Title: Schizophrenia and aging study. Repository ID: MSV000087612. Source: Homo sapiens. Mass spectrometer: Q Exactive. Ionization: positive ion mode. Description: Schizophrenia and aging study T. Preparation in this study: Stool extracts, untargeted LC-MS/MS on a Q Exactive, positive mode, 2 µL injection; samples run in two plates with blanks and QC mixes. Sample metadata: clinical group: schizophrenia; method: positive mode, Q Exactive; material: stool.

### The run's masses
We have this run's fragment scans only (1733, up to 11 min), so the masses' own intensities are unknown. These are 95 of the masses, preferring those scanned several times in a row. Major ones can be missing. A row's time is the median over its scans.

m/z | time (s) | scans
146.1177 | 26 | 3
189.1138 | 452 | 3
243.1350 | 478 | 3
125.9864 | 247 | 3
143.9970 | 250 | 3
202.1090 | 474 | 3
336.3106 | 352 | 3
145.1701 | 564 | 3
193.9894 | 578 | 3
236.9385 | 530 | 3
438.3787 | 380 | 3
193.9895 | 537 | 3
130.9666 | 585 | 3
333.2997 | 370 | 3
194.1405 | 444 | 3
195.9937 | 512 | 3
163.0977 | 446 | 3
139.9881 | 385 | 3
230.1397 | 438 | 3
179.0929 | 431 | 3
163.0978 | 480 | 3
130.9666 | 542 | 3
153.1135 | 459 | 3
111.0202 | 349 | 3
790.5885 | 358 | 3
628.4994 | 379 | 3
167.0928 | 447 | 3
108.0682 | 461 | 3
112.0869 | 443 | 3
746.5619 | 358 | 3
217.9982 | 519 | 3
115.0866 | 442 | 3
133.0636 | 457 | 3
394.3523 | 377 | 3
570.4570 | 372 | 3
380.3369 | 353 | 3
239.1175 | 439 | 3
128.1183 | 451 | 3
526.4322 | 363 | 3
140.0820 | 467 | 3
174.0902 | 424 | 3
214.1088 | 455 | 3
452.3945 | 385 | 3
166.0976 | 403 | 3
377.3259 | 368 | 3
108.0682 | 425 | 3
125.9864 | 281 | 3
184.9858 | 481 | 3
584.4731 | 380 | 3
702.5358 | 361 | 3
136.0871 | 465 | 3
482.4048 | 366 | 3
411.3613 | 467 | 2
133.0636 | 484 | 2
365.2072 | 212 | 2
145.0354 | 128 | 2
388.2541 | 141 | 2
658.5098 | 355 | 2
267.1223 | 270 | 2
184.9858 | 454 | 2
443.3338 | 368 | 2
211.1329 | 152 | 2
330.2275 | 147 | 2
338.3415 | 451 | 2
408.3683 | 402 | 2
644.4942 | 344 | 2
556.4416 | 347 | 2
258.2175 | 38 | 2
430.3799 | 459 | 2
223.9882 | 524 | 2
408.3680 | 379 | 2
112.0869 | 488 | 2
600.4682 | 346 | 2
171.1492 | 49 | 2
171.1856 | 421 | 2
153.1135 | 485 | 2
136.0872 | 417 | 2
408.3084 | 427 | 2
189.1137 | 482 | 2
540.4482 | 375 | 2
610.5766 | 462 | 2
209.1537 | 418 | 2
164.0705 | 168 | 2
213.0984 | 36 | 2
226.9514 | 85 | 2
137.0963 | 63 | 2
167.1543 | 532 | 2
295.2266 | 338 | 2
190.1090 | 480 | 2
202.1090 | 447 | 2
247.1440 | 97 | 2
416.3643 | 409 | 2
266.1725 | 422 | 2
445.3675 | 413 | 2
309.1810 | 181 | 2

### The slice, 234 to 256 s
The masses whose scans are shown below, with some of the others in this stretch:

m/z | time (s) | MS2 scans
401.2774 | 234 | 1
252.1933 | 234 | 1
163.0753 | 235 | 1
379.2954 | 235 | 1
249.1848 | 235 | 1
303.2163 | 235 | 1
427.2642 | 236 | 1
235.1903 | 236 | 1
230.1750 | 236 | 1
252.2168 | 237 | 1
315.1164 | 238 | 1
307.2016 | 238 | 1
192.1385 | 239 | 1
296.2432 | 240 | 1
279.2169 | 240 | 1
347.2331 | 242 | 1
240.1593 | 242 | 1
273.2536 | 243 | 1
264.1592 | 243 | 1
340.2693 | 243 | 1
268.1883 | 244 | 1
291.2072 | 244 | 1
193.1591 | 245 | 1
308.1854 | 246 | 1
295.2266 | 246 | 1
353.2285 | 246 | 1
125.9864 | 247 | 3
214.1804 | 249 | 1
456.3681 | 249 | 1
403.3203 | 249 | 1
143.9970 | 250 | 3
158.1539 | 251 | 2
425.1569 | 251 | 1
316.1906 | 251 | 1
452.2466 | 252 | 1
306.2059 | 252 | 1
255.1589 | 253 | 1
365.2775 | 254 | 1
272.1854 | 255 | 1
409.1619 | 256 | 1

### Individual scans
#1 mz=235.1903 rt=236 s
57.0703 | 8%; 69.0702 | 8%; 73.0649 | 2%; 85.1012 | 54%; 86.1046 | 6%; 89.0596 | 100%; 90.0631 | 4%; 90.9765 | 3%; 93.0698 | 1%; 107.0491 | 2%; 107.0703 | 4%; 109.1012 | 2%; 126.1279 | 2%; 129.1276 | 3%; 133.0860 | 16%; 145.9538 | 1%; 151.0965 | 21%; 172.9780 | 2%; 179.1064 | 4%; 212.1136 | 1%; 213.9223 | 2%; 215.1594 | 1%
Composition C12H27O4+; not identified further. Likely class: Organooxygen compounds.
Peak formulas, by exact mass: 151.0965 C6H15O4+ (loss of C6H12); 133.0860 C6H13O3+; 89.0596 C4H9O2+; 85.1012 C6H13+; 69.0702 C5H9+; 57.0703 C4H9+

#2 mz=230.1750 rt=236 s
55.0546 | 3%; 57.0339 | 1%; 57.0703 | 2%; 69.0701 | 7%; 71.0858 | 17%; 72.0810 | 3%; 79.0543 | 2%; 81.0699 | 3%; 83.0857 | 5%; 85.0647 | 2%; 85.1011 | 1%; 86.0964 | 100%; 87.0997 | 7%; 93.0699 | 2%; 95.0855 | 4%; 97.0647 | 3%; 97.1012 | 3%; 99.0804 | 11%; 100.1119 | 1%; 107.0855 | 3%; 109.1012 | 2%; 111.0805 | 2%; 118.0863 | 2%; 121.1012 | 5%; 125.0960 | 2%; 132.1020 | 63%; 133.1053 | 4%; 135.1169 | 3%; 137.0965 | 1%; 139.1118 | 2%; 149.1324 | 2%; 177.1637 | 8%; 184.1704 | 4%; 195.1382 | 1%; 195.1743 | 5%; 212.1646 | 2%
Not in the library, but it fragments like Leu-C9:0 (CCCCCCCCC(=O)NC(CC(C)C)C(=O)O) offset by -42.0470 = -C3H6. So [M+H]+ of C12H23NO3. Likely change: C3H6 fewer (shorter chain). Treat the relationship as a lead only.
Peak formulas, by exact mass: 212.1646 C12H22NO2+ (loss of H2O); 184.1704 C11H22NO+ (loss of CH2O2); 139.1118 C9H15O+ (loss of C3H9NO2); 135.1169 C10H15+; 132.1020 C6H14NO2+ (loss of C6H10O); 125.0960 C8H13O+; 121.1012 C9H13+; 118.0863 C5H12NO2+; 111.0805 C7H11O+; 109.1012 C8H13+; 107.0855 C8H11+; 99.0804 C6H11O+; 97.1012 C7H13+; 97.0647 C6H9O+; 95.0855 C7H11+; 93.0699 C7H9+; 86.0964 C5H12N+; 85.0647 C5H9O+; 83.0857 C6H11+; 81.0699 C6H9+; 79.0543 C6H7+; 69.0701 C5H9+; 57.0339 C3H5O+; 55.0546 C4H7+

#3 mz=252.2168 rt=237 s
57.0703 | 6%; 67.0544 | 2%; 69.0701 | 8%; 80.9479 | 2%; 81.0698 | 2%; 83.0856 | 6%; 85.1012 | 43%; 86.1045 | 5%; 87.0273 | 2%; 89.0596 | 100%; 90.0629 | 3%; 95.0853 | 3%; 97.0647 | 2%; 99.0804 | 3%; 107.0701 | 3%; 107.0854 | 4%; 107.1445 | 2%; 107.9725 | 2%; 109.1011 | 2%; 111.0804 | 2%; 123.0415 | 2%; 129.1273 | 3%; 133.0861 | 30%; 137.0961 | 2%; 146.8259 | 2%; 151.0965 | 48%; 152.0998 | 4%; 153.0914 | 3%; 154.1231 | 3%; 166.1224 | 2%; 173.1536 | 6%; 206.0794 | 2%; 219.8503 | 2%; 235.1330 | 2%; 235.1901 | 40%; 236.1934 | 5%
Likely formula C12H26O4 ([M+NH4]+, ion C12H30NO4+). Likely class: Organooxygen compounds.
Peak formulas, by exact mass: 235.1901 C12H27O4+ (loss of NH3); 173.1536 C10H21O2+; 151.0965 C6H15O4+; 133.0861 C6H13O3+; 89.0596 C4H9O2+; 85.1012 C6H13+; 83.0856 C6H11+; 69.0701 C5H9+; 57.0703 C4H9+

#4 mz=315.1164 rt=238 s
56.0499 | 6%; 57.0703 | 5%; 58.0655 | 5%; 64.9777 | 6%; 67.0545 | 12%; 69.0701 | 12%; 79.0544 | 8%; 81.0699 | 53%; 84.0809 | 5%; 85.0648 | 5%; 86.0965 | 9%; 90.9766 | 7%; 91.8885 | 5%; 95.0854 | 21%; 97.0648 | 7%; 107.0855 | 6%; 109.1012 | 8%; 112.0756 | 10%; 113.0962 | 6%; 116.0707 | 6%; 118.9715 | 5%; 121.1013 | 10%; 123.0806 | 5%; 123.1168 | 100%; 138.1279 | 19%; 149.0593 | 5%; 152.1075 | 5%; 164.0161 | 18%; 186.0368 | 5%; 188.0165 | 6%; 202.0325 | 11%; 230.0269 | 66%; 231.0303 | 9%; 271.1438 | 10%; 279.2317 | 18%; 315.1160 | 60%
Small ions: 123.1168 C9H15+, 123.0806 C8H11O+, 121.1013 C9H13+, 116.0707 C5H10NO2+, 113.0962 C7H13O+, 112.0756 C6H10NO+, 109.1012 C8H13+, 107.0855 C8H11+, 97.0648 C6H9O+, 95.0854 C7H11+, 86.0965 C5H12N+, 85.0648 C5H9O+, 84.0809 C5H10N+, 81.0699 C6H9+, 79.0544 C6H7+, 69.0701 C5H9+, 67.0545 C5H7+, 57.0703 C4H9+, 56.0499 C3H6N+. Ranked ion formulas (unconfirmed): C17H19N2O2S+, score 0.48; C11H20N2NaO7+, score 0.16.

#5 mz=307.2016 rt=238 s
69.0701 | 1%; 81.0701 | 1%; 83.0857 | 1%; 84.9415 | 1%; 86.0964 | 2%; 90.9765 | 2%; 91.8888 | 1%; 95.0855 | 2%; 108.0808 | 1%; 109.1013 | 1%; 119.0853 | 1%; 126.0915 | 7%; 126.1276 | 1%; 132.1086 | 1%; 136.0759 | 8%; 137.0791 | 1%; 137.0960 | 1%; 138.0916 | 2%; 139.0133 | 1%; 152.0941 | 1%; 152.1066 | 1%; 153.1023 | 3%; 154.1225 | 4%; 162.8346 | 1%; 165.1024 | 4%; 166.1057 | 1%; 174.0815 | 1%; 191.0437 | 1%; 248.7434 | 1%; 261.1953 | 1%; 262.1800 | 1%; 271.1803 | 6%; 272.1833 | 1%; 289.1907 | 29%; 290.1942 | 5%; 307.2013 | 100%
Likely formula C17H26N2O3 ([M+H]+, ion C17H27N2O3+).
Peak formulas, by exact mass: 307.2013 C17H27N2O3+ (precursor); 289.1907 C17H25N2O2+ (loss of H2O); 271.1803 C17H23N2O+ (loss of 2 H2O); 165.1024 C9H13N2O+; 154.1225 C9H16NO+; 153.1023 C8H13N2O+; 138.0916 C8H12NO+; 137.0960 C9H13O+; 136.0759 C8H10NO+; 126.1276 C8H16N+; 126.0915 C7H12NO+; 108.0808 C7H10N+; 95.0855 C7H11+; 86.0964 C5H12N+

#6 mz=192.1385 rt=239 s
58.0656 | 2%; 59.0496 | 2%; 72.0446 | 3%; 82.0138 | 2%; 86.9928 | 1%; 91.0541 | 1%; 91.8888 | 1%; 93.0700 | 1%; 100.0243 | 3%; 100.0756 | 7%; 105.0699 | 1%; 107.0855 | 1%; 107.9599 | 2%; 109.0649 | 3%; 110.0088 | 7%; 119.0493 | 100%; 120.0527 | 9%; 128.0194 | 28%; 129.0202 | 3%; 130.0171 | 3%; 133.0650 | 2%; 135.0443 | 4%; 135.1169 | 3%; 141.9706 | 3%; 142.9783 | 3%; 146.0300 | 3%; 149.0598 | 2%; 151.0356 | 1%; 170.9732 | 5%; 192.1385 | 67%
Composition C12H18NO+; not identified further. Likely class: Benzene and substituted derivatives.
Peak formulas, by exact mass: 192.1385 C12H18NO+ (precursor); 119.0493 C8H7O+ (loss of C4H11N); 100.0756 C5H10NO+ (loss of C7H8)

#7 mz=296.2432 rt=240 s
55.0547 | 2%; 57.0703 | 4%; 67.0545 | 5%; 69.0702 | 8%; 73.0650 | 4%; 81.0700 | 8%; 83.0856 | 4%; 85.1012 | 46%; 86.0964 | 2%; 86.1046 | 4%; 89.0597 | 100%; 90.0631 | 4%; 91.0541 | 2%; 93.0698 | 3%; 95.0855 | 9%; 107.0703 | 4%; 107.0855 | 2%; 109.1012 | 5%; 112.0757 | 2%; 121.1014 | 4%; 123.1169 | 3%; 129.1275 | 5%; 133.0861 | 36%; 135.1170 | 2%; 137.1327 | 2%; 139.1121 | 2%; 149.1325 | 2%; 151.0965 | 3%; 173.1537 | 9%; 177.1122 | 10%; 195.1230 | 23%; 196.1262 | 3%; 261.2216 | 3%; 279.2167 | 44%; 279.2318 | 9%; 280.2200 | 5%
Likely formula C14H30O5 ([M+NH4]+, ion C14H34NO5+). Likely class: Organooxygen compounds.
Candidates for C14H30O5 [M+NH4]+, with the chance of each: 2-[2-[2-[2-(4-methylpentoxy)ethoxy]ethoxy]ethoxy]ethanol, CC(C)CCCOCCOCCOCCOCCO: 12%; 2-[2-[2-[2-(3-methylpentoxy)ethoxy]ethoxy]ethoxy]ethanol, CCC(C)CCOCCOCCOCCOCCO: 5%; 2-[2-[2-(2-hexoxyethoxy)ethoxy]ethoxy]ethanol, CCCCCCOCCOCCOCCOCCO (in silico): 4%; none of these: 79%
Peak formulas, by exact mass: 279.2167 C14H31O5+ (loss of NH3); 195.1230 C8H19O5+; 133.0861 C6H13O3+; 129.1275 C8H17O+; 109.1012 C8H13+; 95.0855 C7H11+; 89.0597 C4H9O2+; 85.1012 C6H13+; 81.0700 C6H9+; 69.0702 C5H9+; 67.0545 C5H7+; 57.0703 C4H9+

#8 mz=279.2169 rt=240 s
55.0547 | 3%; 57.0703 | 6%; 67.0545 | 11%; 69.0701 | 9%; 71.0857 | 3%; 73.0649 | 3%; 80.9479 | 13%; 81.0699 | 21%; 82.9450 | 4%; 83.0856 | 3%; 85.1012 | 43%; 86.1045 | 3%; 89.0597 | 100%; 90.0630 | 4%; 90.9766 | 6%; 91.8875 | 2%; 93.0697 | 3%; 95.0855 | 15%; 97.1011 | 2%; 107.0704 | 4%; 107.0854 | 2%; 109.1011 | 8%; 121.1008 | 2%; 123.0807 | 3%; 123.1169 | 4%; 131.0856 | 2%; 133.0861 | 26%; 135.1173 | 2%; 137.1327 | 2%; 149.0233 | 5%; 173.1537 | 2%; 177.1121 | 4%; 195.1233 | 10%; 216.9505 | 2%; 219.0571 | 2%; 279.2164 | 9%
Elutes with scan 7, and the two masses fit one molecule, C14H30O5, as [M+NH4]+ there and [M+H]+ here. So this ion is probably C14H31O5+.
Peak formulas, by exact mass: 279.2164 C14H31O5+ (precursor); 195.1233 C8H19O5+ (loss of C6H12); 133.0861 C6H13O3+; 123.1169 C9H15+; 109.1011 C8H13+; 95.0855 C7H11+; 89.0597 C4H9O2+; 85.1012 C6H13+; 81.0699 C6H9+; 69.0701 C5H9+; 67.0545 C5H7+; 57.0703 C4H9+

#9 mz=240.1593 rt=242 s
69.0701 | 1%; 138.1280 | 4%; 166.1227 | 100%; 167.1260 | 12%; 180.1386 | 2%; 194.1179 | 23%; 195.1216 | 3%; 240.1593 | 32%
Likely formula C13H21NO3 ([M+H]+, ion C13H22NO3+).
Candidates for C13H21NO3 [M+H]+, with the chance of each: ethyl 2-(3-oxo-2-azaspiro[4.5]decan-2-yl)acetate, CCOC(=O)CN1CC2(CCCCC2)CC1=O: 11%; none of these: 89%
Peak formulas, by exact mass: 240.1593 C13H22NO3+ (precursor); 194.1179 C11H16NO2+ (loss of C2H6O); 166.1227 C10H16NO+ (loss of C3H6O2)

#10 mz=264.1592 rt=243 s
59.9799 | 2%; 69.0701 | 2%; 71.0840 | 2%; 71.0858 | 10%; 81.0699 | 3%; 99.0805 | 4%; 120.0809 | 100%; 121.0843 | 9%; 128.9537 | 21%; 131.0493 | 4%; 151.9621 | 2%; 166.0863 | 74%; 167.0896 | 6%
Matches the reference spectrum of Phe-C6:0. Formula C15H21NO3, ion [M+H]+, structure CCCCCC(=O)NC(Cc1ccccc1)C(=O)O. Regioisomers cannot be ruled out by MS2.
Peak formulas, by exact mass: 166.0863 C9H12NO2+ (piece *NC(Cc1ccccc1)C(=O)O); 131.0493 C9H7O+; 120.0809 C8H10N+ phenylalanine immonium; 99.0805 C6H11O+ (piece *C(=O)CCCCC); 71.0858 C5H11+ (piece *CCCCC)

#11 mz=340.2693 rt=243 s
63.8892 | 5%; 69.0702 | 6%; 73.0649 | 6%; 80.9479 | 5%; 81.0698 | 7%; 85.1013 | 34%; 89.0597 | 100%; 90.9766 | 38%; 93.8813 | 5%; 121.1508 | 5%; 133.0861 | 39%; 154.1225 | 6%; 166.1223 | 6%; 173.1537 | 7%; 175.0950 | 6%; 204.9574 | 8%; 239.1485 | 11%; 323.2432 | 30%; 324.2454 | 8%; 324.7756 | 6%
Likely formula C16H34O6 ([M+NH4]+, ion C16H38NO6+). Likely class: Organooxygen compounds.
Peak formulas, by exact mass: 323.2432 C16H35O6+ (loss of NH3); 239.1485 C10H23O6+; 173.1537 C10H21O2+; 166.1223 C10H16NO+; 154.1225 C9H16NO+; 133.0861 C6H13O3+; 89.0597 C4H9O2+; 85.1013 C6H13+; 81.0698 C6H9+; 73.0649 C4H9O+; 69.0702 C5H9+

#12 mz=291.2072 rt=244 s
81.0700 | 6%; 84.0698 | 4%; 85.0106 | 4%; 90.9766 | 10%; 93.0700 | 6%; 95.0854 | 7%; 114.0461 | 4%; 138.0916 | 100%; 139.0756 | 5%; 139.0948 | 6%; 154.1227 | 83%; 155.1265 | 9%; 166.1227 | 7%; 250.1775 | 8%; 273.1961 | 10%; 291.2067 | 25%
Mass differences fit H2O to 273.1961. Ranked ion formulas (unconfirmed): C17H27N2O2+, score 0.83. The first would be C17H26N2O2 as [M+H]+. Assuming C17H27N2O2+: peaks explained: 273.1961 C17H25N2O+, 166.1227 C10H16NO+, 154.1227 C9H16NO+, 139.0756 C8H11O2+, 138.0916 C8H12NO+, 95.0854 C7H11+, 93.0700 C7H9+, 81.0700 C6H9+.

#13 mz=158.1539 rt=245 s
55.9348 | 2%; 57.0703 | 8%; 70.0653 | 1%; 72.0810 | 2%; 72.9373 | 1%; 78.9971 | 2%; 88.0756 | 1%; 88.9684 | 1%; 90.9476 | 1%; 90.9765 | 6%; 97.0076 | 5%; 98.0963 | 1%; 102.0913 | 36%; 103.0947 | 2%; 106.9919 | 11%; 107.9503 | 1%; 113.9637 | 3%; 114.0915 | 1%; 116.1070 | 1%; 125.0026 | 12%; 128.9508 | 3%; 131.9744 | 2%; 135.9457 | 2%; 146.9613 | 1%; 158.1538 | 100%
Composition C9H20NO+; not identified further.
Peak formulas, by exact mass: 158.1538 C9H20NO+ (precursor); 102.0913 C5H12NO+ (loss of C4H8); 72.0810 C4H10N+ (loss of C5H10O); 57.0703 C4H9+

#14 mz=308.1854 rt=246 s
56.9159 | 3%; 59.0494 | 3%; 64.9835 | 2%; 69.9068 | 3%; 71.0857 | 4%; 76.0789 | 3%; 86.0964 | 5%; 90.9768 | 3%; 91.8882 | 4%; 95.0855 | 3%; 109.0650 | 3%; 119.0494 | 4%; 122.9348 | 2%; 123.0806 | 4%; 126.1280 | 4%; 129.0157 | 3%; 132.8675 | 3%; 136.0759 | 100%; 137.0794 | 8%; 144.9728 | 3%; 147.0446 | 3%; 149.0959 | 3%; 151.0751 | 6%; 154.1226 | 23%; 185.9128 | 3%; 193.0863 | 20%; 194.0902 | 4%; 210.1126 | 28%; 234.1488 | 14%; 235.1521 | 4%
Likely formula C17H25NO4 ([M+H]+, ion C17H26NO4+).
Candidates for C17H25NO4 [M+H]+, with the chance of each: CCCCCC(=O)NC(Cc1ccc(O)cc1)C(=O)OCC (in silico): 13%; Tyr-C8:0, CCCCCCCC(=O)NC(Cc1ccc(O)cc1)C(=O)O: 7%; none of these: 80%
Peak formulas, by exact mass: 234.1488 C14H20NO2+ (loss of C3H6O2); 210.1126 C11H16NO3+ (loss of C6H10O); 193.0863 C11H13O3+; 154.1226 C9H16NO+; 151.0751 C9H11O2+; 136.0759 C8H10NO+; 119.0494 C8H7O+; 86.0964 C5H12N+

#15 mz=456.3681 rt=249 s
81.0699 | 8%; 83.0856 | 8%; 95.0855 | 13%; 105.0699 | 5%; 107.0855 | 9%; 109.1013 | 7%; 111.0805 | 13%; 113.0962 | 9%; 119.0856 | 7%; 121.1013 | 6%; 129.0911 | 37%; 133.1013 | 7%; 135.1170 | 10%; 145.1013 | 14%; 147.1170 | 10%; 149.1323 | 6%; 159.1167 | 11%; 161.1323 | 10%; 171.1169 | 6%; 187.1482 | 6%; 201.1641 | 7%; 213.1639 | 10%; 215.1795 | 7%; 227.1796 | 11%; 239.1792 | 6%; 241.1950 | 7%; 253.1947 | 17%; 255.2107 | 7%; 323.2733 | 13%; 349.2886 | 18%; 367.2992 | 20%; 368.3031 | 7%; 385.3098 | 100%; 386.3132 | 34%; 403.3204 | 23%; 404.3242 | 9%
[M+NH4]+ of C26H46O5; a weak lead is CC(O)C(O)CCC(C)C1CCC2C3C(O)CC4CC(O)CCC4(C)C3CC(O)C12C or something close to it.
Candidates for C26H46O5 [M+NH4]+, with the chance of each: CC(O)C(O)CCC(C)C1CCC2C3C(O)CC4CC(O)CCC4(C)C3CC(O)C12C: 22%; CC(CCC(O)CCO)C1CCC2C3C(O)CC4CC(O)CCC4(C)C3CC(O)C12C: 13%; none of these: 65%
Peak formulas, by exact mass: 403.3204 C26H43O3+ (loss of 2 H2O + NH3); 385.3098 C26H41O2+; 367.2992 C26H39O+; 323.2733 C24H35+; 241.1950 C18H25+; 239.1792 C18H23+; 227.1796 C17H23+; 215.1795 C16H23+; 213.1639 C16H21+; 201.1641 C15H21+; 187.1482 C14H19+; 171.1169 C13H15+; 161.1323 C12H17+; 159.1167 C12H15+; 149.1323 C11H17+; 147.1170 C11H15+; 145.1013 C11H13+; 135.1170 C10H15+; 133.1013 C10H13+; 129.0911 C7H13O2+; 121.1013 C9H13+; 119.0856 C9H11+; 113.0962 C7H13O+; 111.0805 C7H11O+; 109.1013 C8H13+; 107.0855 C8H11+; 105.0699 C8H9+; 95.0855 C7H11+; 83.0856 C6H11+; 81.0699 C6H9+

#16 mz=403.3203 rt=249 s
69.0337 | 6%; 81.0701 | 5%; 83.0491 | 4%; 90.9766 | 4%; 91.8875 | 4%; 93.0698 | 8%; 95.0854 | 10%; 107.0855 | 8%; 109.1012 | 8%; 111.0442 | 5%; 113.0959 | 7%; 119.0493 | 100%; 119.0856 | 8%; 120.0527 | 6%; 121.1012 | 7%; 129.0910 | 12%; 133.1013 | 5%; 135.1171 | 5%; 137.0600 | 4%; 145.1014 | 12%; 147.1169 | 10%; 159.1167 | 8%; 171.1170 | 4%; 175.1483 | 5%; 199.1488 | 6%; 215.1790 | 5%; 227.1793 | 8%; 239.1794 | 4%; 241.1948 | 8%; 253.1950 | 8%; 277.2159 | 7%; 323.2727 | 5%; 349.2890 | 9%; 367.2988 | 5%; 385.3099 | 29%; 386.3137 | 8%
Elutes with scan 15, and the two masses fit one molecule, C26H46O5, as [M+NH4]+ there and [M+H-2H2O]+ here. So this ion is probably C26H43O3+.
Peak formulas, by exact mass: 385.3099 C26H41O2+ (loss of H2O); 367.2988 C26H39O+ (loss of 2 H2O); 349.2890 C26H37+ (loss of 3 H2O); 323.2727 C24H35+; 277.2159 C18H29O2+; 241.1948 C18H25+; 227.1793 C17H23+; 215.1790 C16H23+; 199.1488 C15H19+; 175.1483 C13H19+; 171.1170 C13H15+; 159.1167 C12H15+; 147.1169 C11H15+; 145.1014 C11H13+; 137.0600 C8H9O2+; 135.1171 C10H15+; 133.1013 C10H13+; 129.0910 C7H13O2+; 121.1012 C9H13+; 119.0856 C9H11+; 119.0493 C8H7O+; 113.0959 C7H13O+; 111.0442 C6H7O2+; 109.1012 C8H13+; 107.0855 C8H11+; 95.0854 C7H11+; 93.0698 C7H9+; 83.0491 C5H7O+; 81.0701 C6H9+; 69.0337 C4H5O+

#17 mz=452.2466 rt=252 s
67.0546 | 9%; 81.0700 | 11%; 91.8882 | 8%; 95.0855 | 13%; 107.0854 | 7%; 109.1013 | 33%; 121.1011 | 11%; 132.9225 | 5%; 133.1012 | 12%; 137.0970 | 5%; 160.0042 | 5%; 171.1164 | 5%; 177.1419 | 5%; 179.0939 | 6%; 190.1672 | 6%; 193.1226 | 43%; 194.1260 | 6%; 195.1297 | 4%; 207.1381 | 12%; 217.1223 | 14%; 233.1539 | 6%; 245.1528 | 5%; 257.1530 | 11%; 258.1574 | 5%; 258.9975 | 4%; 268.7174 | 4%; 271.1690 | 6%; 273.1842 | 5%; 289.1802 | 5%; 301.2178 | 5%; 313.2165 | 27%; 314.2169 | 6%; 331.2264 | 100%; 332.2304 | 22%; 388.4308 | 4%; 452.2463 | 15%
Small ions: 171.1164 C13H15+, 133.1012 C10H13+, 121.1011 C9H13+, 109.1013 C8H13+, 107.0854 C8H11+, 95.0855 C7H11+, 81.0700 C6H9+, 67.0546 C5H7+.

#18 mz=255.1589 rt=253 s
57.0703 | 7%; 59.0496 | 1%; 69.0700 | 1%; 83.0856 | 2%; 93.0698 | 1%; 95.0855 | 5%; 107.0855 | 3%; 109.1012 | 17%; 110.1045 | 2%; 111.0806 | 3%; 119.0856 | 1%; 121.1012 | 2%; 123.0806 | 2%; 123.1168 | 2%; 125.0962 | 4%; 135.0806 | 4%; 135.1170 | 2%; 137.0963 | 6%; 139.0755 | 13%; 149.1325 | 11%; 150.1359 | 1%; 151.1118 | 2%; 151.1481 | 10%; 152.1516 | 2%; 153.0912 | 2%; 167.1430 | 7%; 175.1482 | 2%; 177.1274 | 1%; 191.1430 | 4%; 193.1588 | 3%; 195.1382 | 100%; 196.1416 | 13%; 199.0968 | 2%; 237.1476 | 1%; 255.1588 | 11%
Composition C14H23O4+; not identified further.
Peak formulas, by exact mass: 255.1588 C14H23O4+ (precursor); 195.1382 C12H19O2+ (loss of C2H4O2); 167.1430 C11H19O+ (loss of C3H4O3); 151.1481 C11H19+; 149.1325 C11H17+; 139.0755 C8H11O2+; 137.0963 C9H13O+; 109.1012 C8H13+; 95.0855 C7H11+; 57.0703 C4H9+

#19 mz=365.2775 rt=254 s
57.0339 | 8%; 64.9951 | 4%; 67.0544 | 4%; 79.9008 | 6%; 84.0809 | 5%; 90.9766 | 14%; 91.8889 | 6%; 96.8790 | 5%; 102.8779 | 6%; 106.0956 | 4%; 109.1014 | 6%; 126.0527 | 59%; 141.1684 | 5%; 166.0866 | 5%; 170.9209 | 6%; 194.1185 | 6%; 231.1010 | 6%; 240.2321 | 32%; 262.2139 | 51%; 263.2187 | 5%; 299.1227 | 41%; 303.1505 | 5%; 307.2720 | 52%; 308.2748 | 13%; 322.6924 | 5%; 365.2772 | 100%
Lauramidopropyl betaine, CCCCCCCCCCCC(=O)NCCC[N+](C)(C)CC(=O)[O-] or a close isomer (C19H38N2O3, [M+Na]+).
Peak formulas, by exact mass: 365.2772 C19H38N2NaO3+ (precursor); 307.2720 C17H36N2NaO+ (loss of C2H2O2); 262.2139 C15H29NNaO+; 240.2321 C15H30NO+; 194.1185 C11H16NO2+; 166.0866 C9H12NO2+; 126.0527 C4H9NNaO2+; 109.1014 C8H13+; 84.0809 C5H10N+; 67.0544 C5H7+; 57.0339 C3H5O+

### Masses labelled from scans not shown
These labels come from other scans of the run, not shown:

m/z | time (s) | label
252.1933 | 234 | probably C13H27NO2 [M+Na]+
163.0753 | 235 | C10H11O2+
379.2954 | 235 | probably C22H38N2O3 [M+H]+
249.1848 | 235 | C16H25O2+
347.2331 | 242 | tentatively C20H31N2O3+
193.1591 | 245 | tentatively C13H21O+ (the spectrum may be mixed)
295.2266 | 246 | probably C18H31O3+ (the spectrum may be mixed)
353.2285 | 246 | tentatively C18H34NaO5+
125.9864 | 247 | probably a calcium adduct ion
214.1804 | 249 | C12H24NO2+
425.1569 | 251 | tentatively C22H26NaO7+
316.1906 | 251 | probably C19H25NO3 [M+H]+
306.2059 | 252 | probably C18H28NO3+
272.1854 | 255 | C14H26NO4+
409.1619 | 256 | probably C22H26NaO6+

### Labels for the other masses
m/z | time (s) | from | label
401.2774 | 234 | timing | probably [M+Na]+ of the molecule that gives 379.2954 (C22H38N2O3)
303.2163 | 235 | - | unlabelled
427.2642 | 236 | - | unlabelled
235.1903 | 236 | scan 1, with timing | probably [M+H]+ of the molecule that gives 252.2168 (C12H26O4)
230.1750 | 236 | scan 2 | probably C12H23NO3 [M+H]+
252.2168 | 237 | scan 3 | probably C12H26O4 [M+NH4]+
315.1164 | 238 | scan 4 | unlabelled
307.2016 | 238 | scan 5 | probably C17H26N2O3 [M+H]+
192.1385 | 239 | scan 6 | C12H18NO+
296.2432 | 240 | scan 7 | probably C14H30O5 [M+NH4]+
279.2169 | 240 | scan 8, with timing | probably [M+H]+ of the molecule that gives 296.2432 (C14H30O5)
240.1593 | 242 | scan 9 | probably C13H21NO3 [M+H]+
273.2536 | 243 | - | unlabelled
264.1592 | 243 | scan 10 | putatively Phe-C6:0, C15H21NO3 [M+H]+
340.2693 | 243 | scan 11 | probably C16H34O6 [M+NH4]+
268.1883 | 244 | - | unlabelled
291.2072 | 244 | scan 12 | unlabelled
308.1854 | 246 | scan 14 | probably C17H25NO4 [M+H]+
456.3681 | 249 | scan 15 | tentatively CC(O)C(O)CCC(C)C1CCC2C3C(O)CC4CC(O)CCC4(C)C3CC(O)C12C or an isomer, C26H46O5 [M+NH4]+
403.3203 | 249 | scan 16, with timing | probably [M+H-2H2O]+ of the molecule that gives 456.3681 (C26H46O5)
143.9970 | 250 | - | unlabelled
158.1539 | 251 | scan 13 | C9H20NO+
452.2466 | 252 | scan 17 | unlabelled
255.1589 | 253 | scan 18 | C14H23O4+
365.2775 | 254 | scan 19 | Lauramidopropyl betaine or an isomer, C19H38N2O3 [M+Na]+, usually a lab contaminant

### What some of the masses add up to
- At 235 s, 2 masses probably come from one molecule, C22H38N2O3: 379.2954 [M+H]+ and 401.2774 [M+Na]+.
- At 237 s, 2 masses probably come from one molecule, C12H26O4: 252.2168 [M+NH4]+ and 235.1903 [M+H]+.
- At 240 s, 2 masses probably come from one molecule, C14H30O5: 296.2432 [M+NH4]+ and 279.2169 [M+H]+.
- At 249 s, 2 masses probably come from one molecule, tentatively CC(O)C(O)CCC(C)C1CCC2C3C(O)CC4CC(O)CCC4(C)C3CC(O)C12C or an isomer (C26H46O5): 456.3681 [M+NH4]+ and 403.3203 [M+H-2H2O]+.